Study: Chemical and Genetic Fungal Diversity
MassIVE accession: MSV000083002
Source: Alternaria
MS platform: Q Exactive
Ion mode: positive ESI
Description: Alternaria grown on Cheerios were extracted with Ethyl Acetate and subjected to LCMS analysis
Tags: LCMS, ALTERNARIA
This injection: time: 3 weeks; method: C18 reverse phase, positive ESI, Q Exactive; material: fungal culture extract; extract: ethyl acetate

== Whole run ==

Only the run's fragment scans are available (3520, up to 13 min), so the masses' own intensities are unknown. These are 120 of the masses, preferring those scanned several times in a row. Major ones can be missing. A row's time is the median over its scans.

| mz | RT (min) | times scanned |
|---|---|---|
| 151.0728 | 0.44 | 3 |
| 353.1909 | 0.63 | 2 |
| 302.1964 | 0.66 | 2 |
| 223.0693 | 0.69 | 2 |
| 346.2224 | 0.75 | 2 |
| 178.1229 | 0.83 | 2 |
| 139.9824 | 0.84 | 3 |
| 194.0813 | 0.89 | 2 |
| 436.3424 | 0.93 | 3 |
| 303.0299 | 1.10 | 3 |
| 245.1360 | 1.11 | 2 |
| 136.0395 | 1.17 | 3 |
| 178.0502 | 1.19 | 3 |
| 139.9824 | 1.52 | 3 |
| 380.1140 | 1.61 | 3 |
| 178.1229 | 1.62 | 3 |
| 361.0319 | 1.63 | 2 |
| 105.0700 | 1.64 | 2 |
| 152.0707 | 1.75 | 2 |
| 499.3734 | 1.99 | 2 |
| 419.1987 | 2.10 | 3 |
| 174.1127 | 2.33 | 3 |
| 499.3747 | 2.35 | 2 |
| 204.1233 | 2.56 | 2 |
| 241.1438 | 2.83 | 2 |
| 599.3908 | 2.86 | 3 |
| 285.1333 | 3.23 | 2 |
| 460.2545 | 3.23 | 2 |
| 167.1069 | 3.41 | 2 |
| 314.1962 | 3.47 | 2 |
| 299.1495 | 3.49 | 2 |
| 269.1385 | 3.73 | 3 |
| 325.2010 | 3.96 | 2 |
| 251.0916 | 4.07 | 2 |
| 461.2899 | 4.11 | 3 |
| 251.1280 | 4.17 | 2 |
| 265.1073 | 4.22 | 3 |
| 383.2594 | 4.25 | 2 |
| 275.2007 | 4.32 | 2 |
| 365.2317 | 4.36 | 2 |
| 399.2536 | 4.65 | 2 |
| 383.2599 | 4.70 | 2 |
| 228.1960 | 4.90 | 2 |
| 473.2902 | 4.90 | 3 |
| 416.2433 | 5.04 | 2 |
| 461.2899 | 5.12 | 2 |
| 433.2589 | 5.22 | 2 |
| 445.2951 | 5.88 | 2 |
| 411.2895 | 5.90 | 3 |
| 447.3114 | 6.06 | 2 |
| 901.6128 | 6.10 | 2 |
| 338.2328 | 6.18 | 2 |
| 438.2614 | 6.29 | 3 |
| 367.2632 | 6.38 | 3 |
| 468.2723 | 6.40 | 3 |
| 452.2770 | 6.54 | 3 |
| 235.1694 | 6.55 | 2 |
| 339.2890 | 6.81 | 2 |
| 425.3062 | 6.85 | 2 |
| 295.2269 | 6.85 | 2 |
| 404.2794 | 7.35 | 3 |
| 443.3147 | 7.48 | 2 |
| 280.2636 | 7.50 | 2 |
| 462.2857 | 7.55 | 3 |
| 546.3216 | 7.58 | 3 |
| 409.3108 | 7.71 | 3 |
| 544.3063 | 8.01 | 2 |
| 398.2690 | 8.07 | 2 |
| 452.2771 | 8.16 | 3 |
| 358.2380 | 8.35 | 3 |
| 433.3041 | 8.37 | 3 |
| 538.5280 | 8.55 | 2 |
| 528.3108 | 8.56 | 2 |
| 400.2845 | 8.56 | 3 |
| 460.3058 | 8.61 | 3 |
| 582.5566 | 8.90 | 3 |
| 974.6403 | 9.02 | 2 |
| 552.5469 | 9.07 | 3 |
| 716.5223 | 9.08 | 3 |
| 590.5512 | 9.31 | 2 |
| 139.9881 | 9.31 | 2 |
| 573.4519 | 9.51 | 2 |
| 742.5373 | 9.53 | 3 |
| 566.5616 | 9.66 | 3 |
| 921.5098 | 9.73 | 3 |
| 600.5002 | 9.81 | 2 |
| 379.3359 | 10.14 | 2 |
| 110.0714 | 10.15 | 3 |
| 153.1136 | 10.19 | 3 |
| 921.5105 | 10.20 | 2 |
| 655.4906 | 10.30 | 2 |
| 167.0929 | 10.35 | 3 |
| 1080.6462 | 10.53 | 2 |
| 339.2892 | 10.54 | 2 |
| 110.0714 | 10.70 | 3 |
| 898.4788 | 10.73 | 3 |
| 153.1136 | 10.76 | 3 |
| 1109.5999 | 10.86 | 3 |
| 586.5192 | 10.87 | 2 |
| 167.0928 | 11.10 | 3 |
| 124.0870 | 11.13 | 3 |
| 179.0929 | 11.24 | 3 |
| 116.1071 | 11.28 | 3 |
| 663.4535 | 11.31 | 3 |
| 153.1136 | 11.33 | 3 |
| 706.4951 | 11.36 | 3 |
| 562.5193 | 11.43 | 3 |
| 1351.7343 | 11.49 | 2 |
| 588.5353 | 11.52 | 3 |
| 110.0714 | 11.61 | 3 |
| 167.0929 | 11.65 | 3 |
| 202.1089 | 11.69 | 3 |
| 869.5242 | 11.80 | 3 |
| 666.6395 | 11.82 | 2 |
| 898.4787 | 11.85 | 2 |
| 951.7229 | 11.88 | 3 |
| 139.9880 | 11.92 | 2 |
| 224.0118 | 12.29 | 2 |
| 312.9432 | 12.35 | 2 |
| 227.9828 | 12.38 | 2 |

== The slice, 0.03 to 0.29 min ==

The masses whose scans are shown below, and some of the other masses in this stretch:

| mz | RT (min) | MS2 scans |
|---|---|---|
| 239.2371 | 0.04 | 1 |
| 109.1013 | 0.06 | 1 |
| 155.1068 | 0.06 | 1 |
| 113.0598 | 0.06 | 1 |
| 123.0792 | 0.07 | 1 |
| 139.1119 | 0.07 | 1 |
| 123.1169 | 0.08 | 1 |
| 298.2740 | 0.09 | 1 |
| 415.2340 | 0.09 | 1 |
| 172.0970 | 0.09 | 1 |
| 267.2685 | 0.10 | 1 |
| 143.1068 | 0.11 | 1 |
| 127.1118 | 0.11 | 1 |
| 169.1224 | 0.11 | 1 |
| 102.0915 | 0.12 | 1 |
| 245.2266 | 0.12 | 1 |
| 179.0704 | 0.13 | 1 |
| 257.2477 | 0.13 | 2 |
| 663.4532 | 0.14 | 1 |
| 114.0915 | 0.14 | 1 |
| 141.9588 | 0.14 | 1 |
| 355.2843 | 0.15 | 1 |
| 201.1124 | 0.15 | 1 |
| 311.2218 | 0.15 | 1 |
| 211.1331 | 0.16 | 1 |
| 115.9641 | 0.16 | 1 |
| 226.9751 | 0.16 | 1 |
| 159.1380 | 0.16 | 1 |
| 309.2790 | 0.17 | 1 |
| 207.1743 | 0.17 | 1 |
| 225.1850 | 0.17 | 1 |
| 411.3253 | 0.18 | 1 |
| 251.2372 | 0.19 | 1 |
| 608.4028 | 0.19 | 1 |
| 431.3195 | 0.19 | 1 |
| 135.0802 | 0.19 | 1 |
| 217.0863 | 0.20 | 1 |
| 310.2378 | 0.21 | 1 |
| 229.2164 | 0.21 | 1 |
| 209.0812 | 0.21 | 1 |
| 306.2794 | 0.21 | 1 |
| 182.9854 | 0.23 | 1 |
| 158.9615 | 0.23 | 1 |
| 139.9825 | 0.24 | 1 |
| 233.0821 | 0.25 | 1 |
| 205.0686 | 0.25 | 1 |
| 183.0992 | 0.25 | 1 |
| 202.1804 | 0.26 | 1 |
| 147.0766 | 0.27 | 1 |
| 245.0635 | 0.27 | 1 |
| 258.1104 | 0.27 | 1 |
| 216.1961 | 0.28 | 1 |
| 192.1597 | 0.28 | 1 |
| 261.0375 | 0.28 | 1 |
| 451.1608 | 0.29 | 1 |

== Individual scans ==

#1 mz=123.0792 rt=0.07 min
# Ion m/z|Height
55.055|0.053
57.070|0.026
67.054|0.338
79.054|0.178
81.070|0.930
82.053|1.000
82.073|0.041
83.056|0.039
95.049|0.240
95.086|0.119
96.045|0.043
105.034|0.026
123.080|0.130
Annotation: Ion formula C8H11O+; adduct and structure open.
Peak formulas, by exact mass: 55.055 C4H7+ (loss of C4H4O); 67.054 C5H7+ (loss of C3H4O); 79.054 C6H7+ (loss of C2H4O); 81.070 C6H9+ (loss of C2H2O); 95.049 C6H7O+ (loss of C2H4); 95.086 C7H11+ (loss of CO); 123.080 C8H11O+ precursor

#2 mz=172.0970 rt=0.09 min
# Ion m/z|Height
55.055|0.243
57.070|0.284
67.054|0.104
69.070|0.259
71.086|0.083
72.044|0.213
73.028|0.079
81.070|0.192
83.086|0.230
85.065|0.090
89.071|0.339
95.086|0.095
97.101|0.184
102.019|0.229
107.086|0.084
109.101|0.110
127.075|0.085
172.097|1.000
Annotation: Ion C8H14NO3+, likely [M+H]+ of C8H13NO3; structure open.
Peak formulas, by exact mass: 55.055 C4H7+; 57.070 C4H9+; 67.054 C5H7+; 69.070 C5H9+; 71.086 C5H11+; 72.044 C3H6NO+; 73.028 C3H5O2+ (loss of C5H9NO); 81.070 C6H9+ (loss of C2H5NO3); 83.086 C6H11+ (loss of C2H3NO3); 85.065 C5H9O+ (loss of C3H5NO2); 95.086 C7H11+ (loss of CH3NO3); 97.101 C7H13+ (loss of CHNO3); 102.019 C3H4NO3+ (loss of C5H10); 127.075 C7H11O2+ (loss of CH3NO); 172.097 C8H14NO3+ precursor

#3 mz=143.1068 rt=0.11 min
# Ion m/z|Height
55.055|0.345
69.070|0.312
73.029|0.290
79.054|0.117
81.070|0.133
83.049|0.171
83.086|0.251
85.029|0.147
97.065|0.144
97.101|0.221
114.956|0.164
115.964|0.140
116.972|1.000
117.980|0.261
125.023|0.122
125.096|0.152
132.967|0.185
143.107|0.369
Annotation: Ion C8H15O2+, likely [M+H]+ of C8H14O2; structure open.
Peak formulas, by exact mass: 55.055 C4H7+ (loss of C4H8O2); 69.070 C5H9+ (loss of C3H6O2); 73.029 C3H5O2+ (loss of C5H10); 79.054 C6H7+; 81.070 C6H9+ (loss of C2H6O2); 83.049 C5H7O+ (loss of C3H8O); 83.086 C6H11+ (loss of C2H4O2); 85.029 C4H5O2+ (loss of C4H10); 97.065 C6H9O+ (loss of C2H6O); 97.101 C7H13+ (loss of CH2O2); 125.096 C8H13O+ (loss of H2O); 143.107 C8H15O2+ precursor
Possible structures for C8H14O2 [M+H]+ (probability): CCCC1CCCC(=O)O1, p=9%; none of these, p=91%

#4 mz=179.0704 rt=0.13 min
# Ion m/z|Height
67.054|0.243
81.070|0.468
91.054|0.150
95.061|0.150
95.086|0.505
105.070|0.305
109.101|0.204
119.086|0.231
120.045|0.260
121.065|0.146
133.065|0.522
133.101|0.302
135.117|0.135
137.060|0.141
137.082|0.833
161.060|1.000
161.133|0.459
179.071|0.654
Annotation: Ion C10H11O3+, likely [M+H]+ of C10H10O3; structure open.
Peak formulas, by exact mass: 67.054 C5H7+; 81.070 C6H9+ (loss of C4H2O3); 91.054 C7H7+ (loss of C3H4O3); 95.086 C7H11+ (loss of C3O3); 105.070 C8H9+ (loss of C2H2O3); 121.065 C8H9O+ (loss of C2H2O2); 133.065 C9H9O+ (loss of CH2O2); 137.060 C8H9O2+ (loss of C2H2O); 161.060 C10H9O2+ (loss of H2O); 179.071 C10H11O3+ precursor

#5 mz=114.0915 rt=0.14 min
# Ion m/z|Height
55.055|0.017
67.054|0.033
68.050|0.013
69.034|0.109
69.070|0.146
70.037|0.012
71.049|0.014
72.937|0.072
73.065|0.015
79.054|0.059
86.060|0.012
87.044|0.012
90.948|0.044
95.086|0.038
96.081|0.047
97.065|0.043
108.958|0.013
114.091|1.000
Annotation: [M+H]+ of C6H11NO, probably Caprolactam, OC1=NCCCCC1.
Peak formulas, by exact mass: 55.055 C4H7+ (loss of C2H5NO); 67.054 C5H7+ (loss of CH5NO); 68.050 C4H6N+ (loss of C2H6O); 69.034 C4H5O+ (loss of C2H7N); 69.070 C5H9+ (loss of CH3NO); 71.049 C4H7O+ (loss of C2H5N); 73.065 C4H9O+ (loss of C2H3N); 79.054 C6H7+ (loss of H2O + NH3); 86.060 C4H8NO+ (loss of C2H4); 96.081 C6H10N+ (loss of H2O); 97.065 C6H9O+ (loss of NH3); 114.091 C6H12NO+ precursor
Possible structures (probability): Caprolactam, OC1=NCCCCC1 as [M+H]+, p=71%; Aminocaproic acid, NCCCCCC(=O)O as [M+H-H2O]+, p=8%; none of these, p=21%

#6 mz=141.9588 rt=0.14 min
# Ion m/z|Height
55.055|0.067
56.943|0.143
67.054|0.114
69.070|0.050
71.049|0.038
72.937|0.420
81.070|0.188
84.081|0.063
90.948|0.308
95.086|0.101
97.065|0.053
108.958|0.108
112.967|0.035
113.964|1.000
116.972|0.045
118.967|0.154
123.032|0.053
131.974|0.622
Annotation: Likely inorganic or metal-containing ion.

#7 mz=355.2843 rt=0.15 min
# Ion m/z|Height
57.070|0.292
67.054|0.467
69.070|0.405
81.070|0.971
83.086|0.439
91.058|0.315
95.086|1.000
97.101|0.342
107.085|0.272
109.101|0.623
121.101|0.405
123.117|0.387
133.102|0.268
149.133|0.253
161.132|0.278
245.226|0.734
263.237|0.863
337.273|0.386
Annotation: Ion C21H39O4+, likely [M+H]+ of C21H38O4; structure open.
Peak formulas, by exact mass: 57.070 C4H9+; 67.054 C5H7+; 69.070 C5H9+; 81.070 C6H9+; 83.086 C6H11+; 95.086 C7H11+; 97.101 C7H13+; 107.085 C8H11+; 109.101 C8H13+; 123.117 C9H15+; 133.102 C10H13+; 149.133 C11H17+; 161.132 C12H17+; 245.226 C18H29+; 263.237 C18H31O+ (loss of C3H8O3); 337.273 C21H37O3+ (loss of H2O)

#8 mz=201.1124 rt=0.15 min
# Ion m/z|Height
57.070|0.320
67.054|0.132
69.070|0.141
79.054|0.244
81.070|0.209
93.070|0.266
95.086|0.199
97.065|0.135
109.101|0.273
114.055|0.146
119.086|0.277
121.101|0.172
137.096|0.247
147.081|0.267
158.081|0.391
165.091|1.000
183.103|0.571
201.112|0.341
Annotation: Ion C10H17O4+, likely [M+H]+ of C10H16O4; structure open.
Peak formulas, by exact mass: 57.070 C4H9+; 67.054 C5H7+; 69.070 C5H9+; 79.054 C6H7+; 81.070 C6H9+; 93.070 C7H9+; 95.086 C7H11+; 97.065 C6H9O+; 109.101 C8H13+ (loss of C2H4O4); 119.086 C9H11+; 137.096 C9H13O+ (loss of CH2O2 + H2O); 147.081 C10H11O+ (loss of 3 H2O); 165.091 C10H13O2+ (loss of 2 H2O); 201.112 C10H17O4+ precursor

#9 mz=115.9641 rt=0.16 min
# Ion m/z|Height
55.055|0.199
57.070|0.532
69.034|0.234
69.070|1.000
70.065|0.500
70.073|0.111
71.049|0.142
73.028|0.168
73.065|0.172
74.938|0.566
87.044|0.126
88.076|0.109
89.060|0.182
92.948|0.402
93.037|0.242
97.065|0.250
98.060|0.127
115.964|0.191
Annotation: No formula scored well. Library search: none.

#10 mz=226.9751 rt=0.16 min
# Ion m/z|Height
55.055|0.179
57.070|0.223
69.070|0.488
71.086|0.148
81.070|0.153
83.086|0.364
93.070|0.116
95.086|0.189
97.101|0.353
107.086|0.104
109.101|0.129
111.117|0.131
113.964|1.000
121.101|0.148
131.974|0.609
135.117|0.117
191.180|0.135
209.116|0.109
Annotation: Likely iron adduct ion: FeC6H7N2O4+.

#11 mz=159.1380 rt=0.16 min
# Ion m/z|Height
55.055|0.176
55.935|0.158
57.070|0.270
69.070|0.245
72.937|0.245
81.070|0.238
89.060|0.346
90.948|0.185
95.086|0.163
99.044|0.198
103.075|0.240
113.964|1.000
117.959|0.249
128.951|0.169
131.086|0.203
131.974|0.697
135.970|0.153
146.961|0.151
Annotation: Ion C9H19O2+, likely [M+H]+ of C9H18O2; structure open. Much of the strong signal is not assigned to this ion.

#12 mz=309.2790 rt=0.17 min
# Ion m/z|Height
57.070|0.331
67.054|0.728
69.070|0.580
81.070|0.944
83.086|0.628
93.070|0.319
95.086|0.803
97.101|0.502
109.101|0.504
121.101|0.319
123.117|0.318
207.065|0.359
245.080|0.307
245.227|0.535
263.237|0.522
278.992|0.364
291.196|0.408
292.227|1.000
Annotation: Ion formula C20H37O2+; adduct and structure open.
Peak formulas, by exact mass: 57.070 C4H9+; 67.054 C5H7+; 69.070 C5H9+; 81.070 C6H9+; 83.086 C6H11+; 93.070 C7H9+; 95.086 C7H11+; 97.101 C7H13+; 109.101 C8H13+; 123.117 C9H15+; 245.227 C18H29+; 263.237 C18H31O+ (loss of C2H6O)

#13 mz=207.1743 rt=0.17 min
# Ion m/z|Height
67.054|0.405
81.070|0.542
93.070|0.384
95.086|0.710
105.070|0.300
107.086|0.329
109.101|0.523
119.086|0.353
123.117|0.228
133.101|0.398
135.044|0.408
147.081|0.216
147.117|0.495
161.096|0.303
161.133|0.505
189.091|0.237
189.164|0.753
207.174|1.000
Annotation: Precursor loses H2O to 189.164, C2H6O to 161.133. Ranked ion formulas (unconfirmed): C14H23O+ 0.95. Under C14H23O+: fragments: 189.164 C14H21+, 161.133 C12H17+, 147.117 C11H15+, 133.101 C10H13+, 123.117 C9H15+, 119.086 C9H11+, 109.101 C8H13+, 107.086 C8H11+, 105.070 C8H9+, 95.086 C7H11+, 93.070 C7H9+, 81.070 C6H9+, 67.054 C5H7+. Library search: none.

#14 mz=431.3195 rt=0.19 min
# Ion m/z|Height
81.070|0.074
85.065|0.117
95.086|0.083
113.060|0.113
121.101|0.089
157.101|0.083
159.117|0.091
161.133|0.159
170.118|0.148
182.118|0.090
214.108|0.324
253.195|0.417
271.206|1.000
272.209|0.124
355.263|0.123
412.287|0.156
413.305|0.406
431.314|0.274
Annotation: Low-mass fragments fit 170.118 C9H16NO2+, 161.133 C12H17+, 159.117 C12H15+, 157.101 C12H13+, 113.060 C6H9O2+, 95.086 C7H11+, 85.065 C5H9O+, 81.070 C6H9+. No formula scored well. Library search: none.

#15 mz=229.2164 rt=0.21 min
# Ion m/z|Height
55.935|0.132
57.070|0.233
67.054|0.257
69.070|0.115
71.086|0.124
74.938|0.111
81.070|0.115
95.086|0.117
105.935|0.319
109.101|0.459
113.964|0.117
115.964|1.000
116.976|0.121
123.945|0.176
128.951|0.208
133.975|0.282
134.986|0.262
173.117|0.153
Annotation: Best ion formula, uncertain: C14H29O2+. Much of the strong signal is not assigned to this ion.

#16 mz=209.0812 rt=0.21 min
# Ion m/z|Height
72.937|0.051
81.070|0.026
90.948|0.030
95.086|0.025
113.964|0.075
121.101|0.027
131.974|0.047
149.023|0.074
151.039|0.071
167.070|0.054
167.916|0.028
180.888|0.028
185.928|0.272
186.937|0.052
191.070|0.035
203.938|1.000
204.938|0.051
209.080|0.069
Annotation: Best ion formula, uncertain: C11H13O4+. May be an in-source fragment. Much of the strong signal is not assigned to this ion.

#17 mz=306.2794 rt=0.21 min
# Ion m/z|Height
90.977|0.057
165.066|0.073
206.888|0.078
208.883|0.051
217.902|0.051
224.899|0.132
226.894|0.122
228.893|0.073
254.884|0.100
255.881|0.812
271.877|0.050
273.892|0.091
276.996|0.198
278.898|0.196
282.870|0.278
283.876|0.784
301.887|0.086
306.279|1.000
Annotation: Ion formula C20H36NO+; adduct and structure open. This scan alone may not settle the call. Much of the strong signal is not assigned to this ion.

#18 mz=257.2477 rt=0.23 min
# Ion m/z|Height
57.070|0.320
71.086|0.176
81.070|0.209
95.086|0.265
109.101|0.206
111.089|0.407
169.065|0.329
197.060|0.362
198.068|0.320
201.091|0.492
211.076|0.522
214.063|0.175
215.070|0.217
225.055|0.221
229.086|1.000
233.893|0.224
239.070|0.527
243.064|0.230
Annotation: Best ion formula, uncertain: C16H33O2+. This scan alone may not settle the call.

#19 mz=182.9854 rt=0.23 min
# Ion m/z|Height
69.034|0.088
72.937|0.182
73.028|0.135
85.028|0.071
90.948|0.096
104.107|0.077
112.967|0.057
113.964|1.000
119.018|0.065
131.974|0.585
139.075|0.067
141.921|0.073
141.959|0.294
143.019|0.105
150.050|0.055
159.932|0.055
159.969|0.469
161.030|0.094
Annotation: Likely inorganic or metal-containing ion.

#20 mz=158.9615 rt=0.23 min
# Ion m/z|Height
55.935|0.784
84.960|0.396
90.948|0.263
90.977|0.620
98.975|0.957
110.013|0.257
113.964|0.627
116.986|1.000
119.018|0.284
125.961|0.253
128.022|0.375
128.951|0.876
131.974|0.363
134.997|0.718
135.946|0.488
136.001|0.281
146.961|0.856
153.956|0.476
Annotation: Likely salt cluster ion. This scan alone may not settle the call.

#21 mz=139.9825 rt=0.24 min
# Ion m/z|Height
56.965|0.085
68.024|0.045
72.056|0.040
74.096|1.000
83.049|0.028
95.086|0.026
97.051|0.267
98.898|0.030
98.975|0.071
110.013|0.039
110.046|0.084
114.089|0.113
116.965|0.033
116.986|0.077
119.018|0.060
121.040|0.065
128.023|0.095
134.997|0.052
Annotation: Likely inorganic or metal-containing ion. This scan alone may not settle the call.

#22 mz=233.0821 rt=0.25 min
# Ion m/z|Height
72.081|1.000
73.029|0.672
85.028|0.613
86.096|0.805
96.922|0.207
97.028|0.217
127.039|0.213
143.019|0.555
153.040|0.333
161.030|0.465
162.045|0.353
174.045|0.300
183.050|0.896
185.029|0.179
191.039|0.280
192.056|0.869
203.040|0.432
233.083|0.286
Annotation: Low-mass fragments fit 127.039 C6H7O3+, 97.028 C5H5O2+, 85.028 C4H5O2+, 73.029 C3H5O2+. No formula scored well. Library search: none.

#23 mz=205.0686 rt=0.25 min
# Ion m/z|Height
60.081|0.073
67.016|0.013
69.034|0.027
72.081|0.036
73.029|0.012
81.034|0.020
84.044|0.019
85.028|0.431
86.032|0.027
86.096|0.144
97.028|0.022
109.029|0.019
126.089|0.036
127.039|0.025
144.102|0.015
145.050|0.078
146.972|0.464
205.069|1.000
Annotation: Low-mass fragments fit 69.034 C4H5O+. No formula scored well. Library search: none.

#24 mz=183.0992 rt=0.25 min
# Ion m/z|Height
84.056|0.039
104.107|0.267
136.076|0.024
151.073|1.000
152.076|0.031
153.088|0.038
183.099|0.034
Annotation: Best ion formula, uncertain: C6H11N6O+. May be an in-source fragment.

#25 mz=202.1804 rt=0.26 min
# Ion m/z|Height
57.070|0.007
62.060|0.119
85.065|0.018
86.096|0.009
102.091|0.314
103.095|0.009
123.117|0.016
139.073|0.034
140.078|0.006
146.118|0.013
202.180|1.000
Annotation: [M+H]+ of C11H23NO2, probably 4-Hydroxy-1-(2-hydroxyethyl)-2,2,6,6-tetramethylpiperidine, CC1(C)CC(O)CC(C)(C)N1CCO.
Peak formulas, by exact mass: 62.060 C2H8NO+; 85.065 C5H9O+; 102.091 C5H12NO+; 123.117 C9H15+; 146.118 C7H16NO2+ (loss of C4H8); 202.180 C11H24NO2+ precursor
Possible structures for C11H23NO2 [M+H]+ (probability): 4-Hydroxy-1-(2-hydroxyethyl)-2,2,6,6-tetramethylpiperidine, CC1(C)CC(O)CC(C)(C)N1CCO, p=78%; 1-(2-hydroxyethyl)-2,2,5,6-tetramethylpiperidin-4-ol, CC1C(O)CC(C)(C)N(CCO)C1C, p=4%; 1-(2-hydroxyethyl)-2,2,5,5-tetramethylpiperidin-4-ol, CC1(C)CN(CCO)C(C)(C)CC1O, p=4%; none of these, p=14%

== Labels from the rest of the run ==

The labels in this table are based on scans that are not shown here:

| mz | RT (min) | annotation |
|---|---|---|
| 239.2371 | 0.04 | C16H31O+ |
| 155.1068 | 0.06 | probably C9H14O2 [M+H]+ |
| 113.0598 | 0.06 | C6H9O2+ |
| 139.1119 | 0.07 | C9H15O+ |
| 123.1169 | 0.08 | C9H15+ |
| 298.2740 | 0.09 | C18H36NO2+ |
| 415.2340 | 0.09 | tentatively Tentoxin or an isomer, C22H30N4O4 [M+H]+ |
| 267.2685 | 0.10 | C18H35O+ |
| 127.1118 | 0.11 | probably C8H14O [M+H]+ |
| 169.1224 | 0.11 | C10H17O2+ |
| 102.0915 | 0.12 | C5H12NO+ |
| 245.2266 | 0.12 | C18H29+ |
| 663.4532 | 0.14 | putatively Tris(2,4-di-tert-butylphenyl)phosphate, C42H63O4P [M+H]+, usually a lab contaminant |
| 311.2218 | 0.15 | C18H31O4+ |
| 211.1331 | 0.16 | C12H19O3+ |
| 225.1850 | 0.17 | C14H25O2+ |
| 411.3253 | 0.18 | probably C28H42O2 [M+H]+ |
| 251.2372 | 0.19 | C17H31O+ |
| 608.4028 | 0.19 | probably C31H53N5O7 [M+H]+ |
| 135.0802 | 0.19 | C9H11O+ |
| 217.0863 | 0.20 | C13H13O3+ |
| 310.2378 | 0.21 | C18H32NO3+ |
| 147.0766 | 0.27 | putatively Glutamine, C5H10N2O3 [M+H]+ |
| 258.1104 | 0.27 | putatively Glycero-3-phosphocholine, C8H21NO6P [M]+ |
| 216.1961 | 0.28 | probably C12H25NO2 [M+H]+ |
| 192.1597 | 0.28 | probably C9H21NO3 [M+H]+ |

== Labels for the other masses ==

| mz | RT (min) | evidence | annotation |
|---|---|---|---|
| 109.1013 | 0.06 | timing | probably [M+H-H2O]+ of the molecule that gives 127.1118 (C8H14O) |
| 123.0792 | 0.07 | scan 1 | C8H11O+ |
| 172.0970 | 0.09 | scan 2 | probably C8H13NO3 [M+H]+ |
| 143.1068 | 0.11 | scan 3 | probably C8H14O2 [M+H]+ |
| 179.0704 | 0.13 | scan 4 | probably C10H10O3 [M+H]+ |
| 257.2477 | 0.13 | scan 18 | tentatively C16H33O2+ |
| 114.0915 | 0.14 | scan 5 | likely Caprolactam, C6H11NO [M+H]+, usually a lab contaminant |
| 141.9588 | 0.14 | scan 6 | probably an inorganic or metal-containing ion |
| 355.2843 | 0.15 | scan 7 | probably C21H38O4 [M+H]+ |
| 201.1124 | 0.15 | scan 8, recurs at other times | probably C10H16O4 [M+H]+ (perhaps background, or a peak's tail) |
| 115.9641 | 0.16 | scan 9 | unlabelled |
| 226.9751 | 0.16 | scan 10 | probably an iron adduct ion |
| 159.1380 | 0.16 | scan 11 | probably C9H18O2 [M+H]+ (the spectrum may be mixed) |
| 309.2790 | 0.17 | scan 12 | C20H37O2+ |
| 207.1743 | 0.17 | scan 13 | unlabelled |
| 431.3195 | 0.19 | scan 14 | unlabelled |
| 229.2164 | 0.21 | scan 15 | tentatively C14H29O2+ (the spectrum may be mixed) |
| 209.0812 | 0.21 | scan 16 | tentatively C11H13O4+ (the spectrum may be mixed) |
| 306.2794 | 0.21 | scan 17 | probably C20H36NO+ (the spectrum may be mixed) |
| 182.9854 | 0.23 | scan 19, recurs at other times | probably an inorganic or metal-containing ion (perhaps background, or a peak's tail) |
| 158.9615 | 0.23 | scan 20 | probably a salt cluster ion |
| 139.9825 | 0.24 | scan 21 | probably an inorganic or metal-containing ion |
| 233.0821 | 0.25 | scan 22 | unlabelled |
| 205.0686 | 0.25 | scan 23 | unlabelled |
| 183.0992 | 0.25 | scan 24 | tentatively C6H11N6O+ |
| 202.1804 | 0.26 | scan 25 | likely 4-Hydroxy-1-(2-hydroxyethyl)-2,2,6,6-tetramethylpiperidine, C11H23NO2 [M+H]+, usually a lab contaminant |
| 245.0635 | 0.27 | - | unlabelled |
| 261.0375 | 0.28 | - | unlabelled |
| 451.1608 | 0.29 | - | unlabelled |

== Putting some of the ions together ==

- At 0.11 min, 2 masses probably come from one molecule, C8H14O: 127.1118 [M+H]+ and 109.1013 [M+H-H2O]+.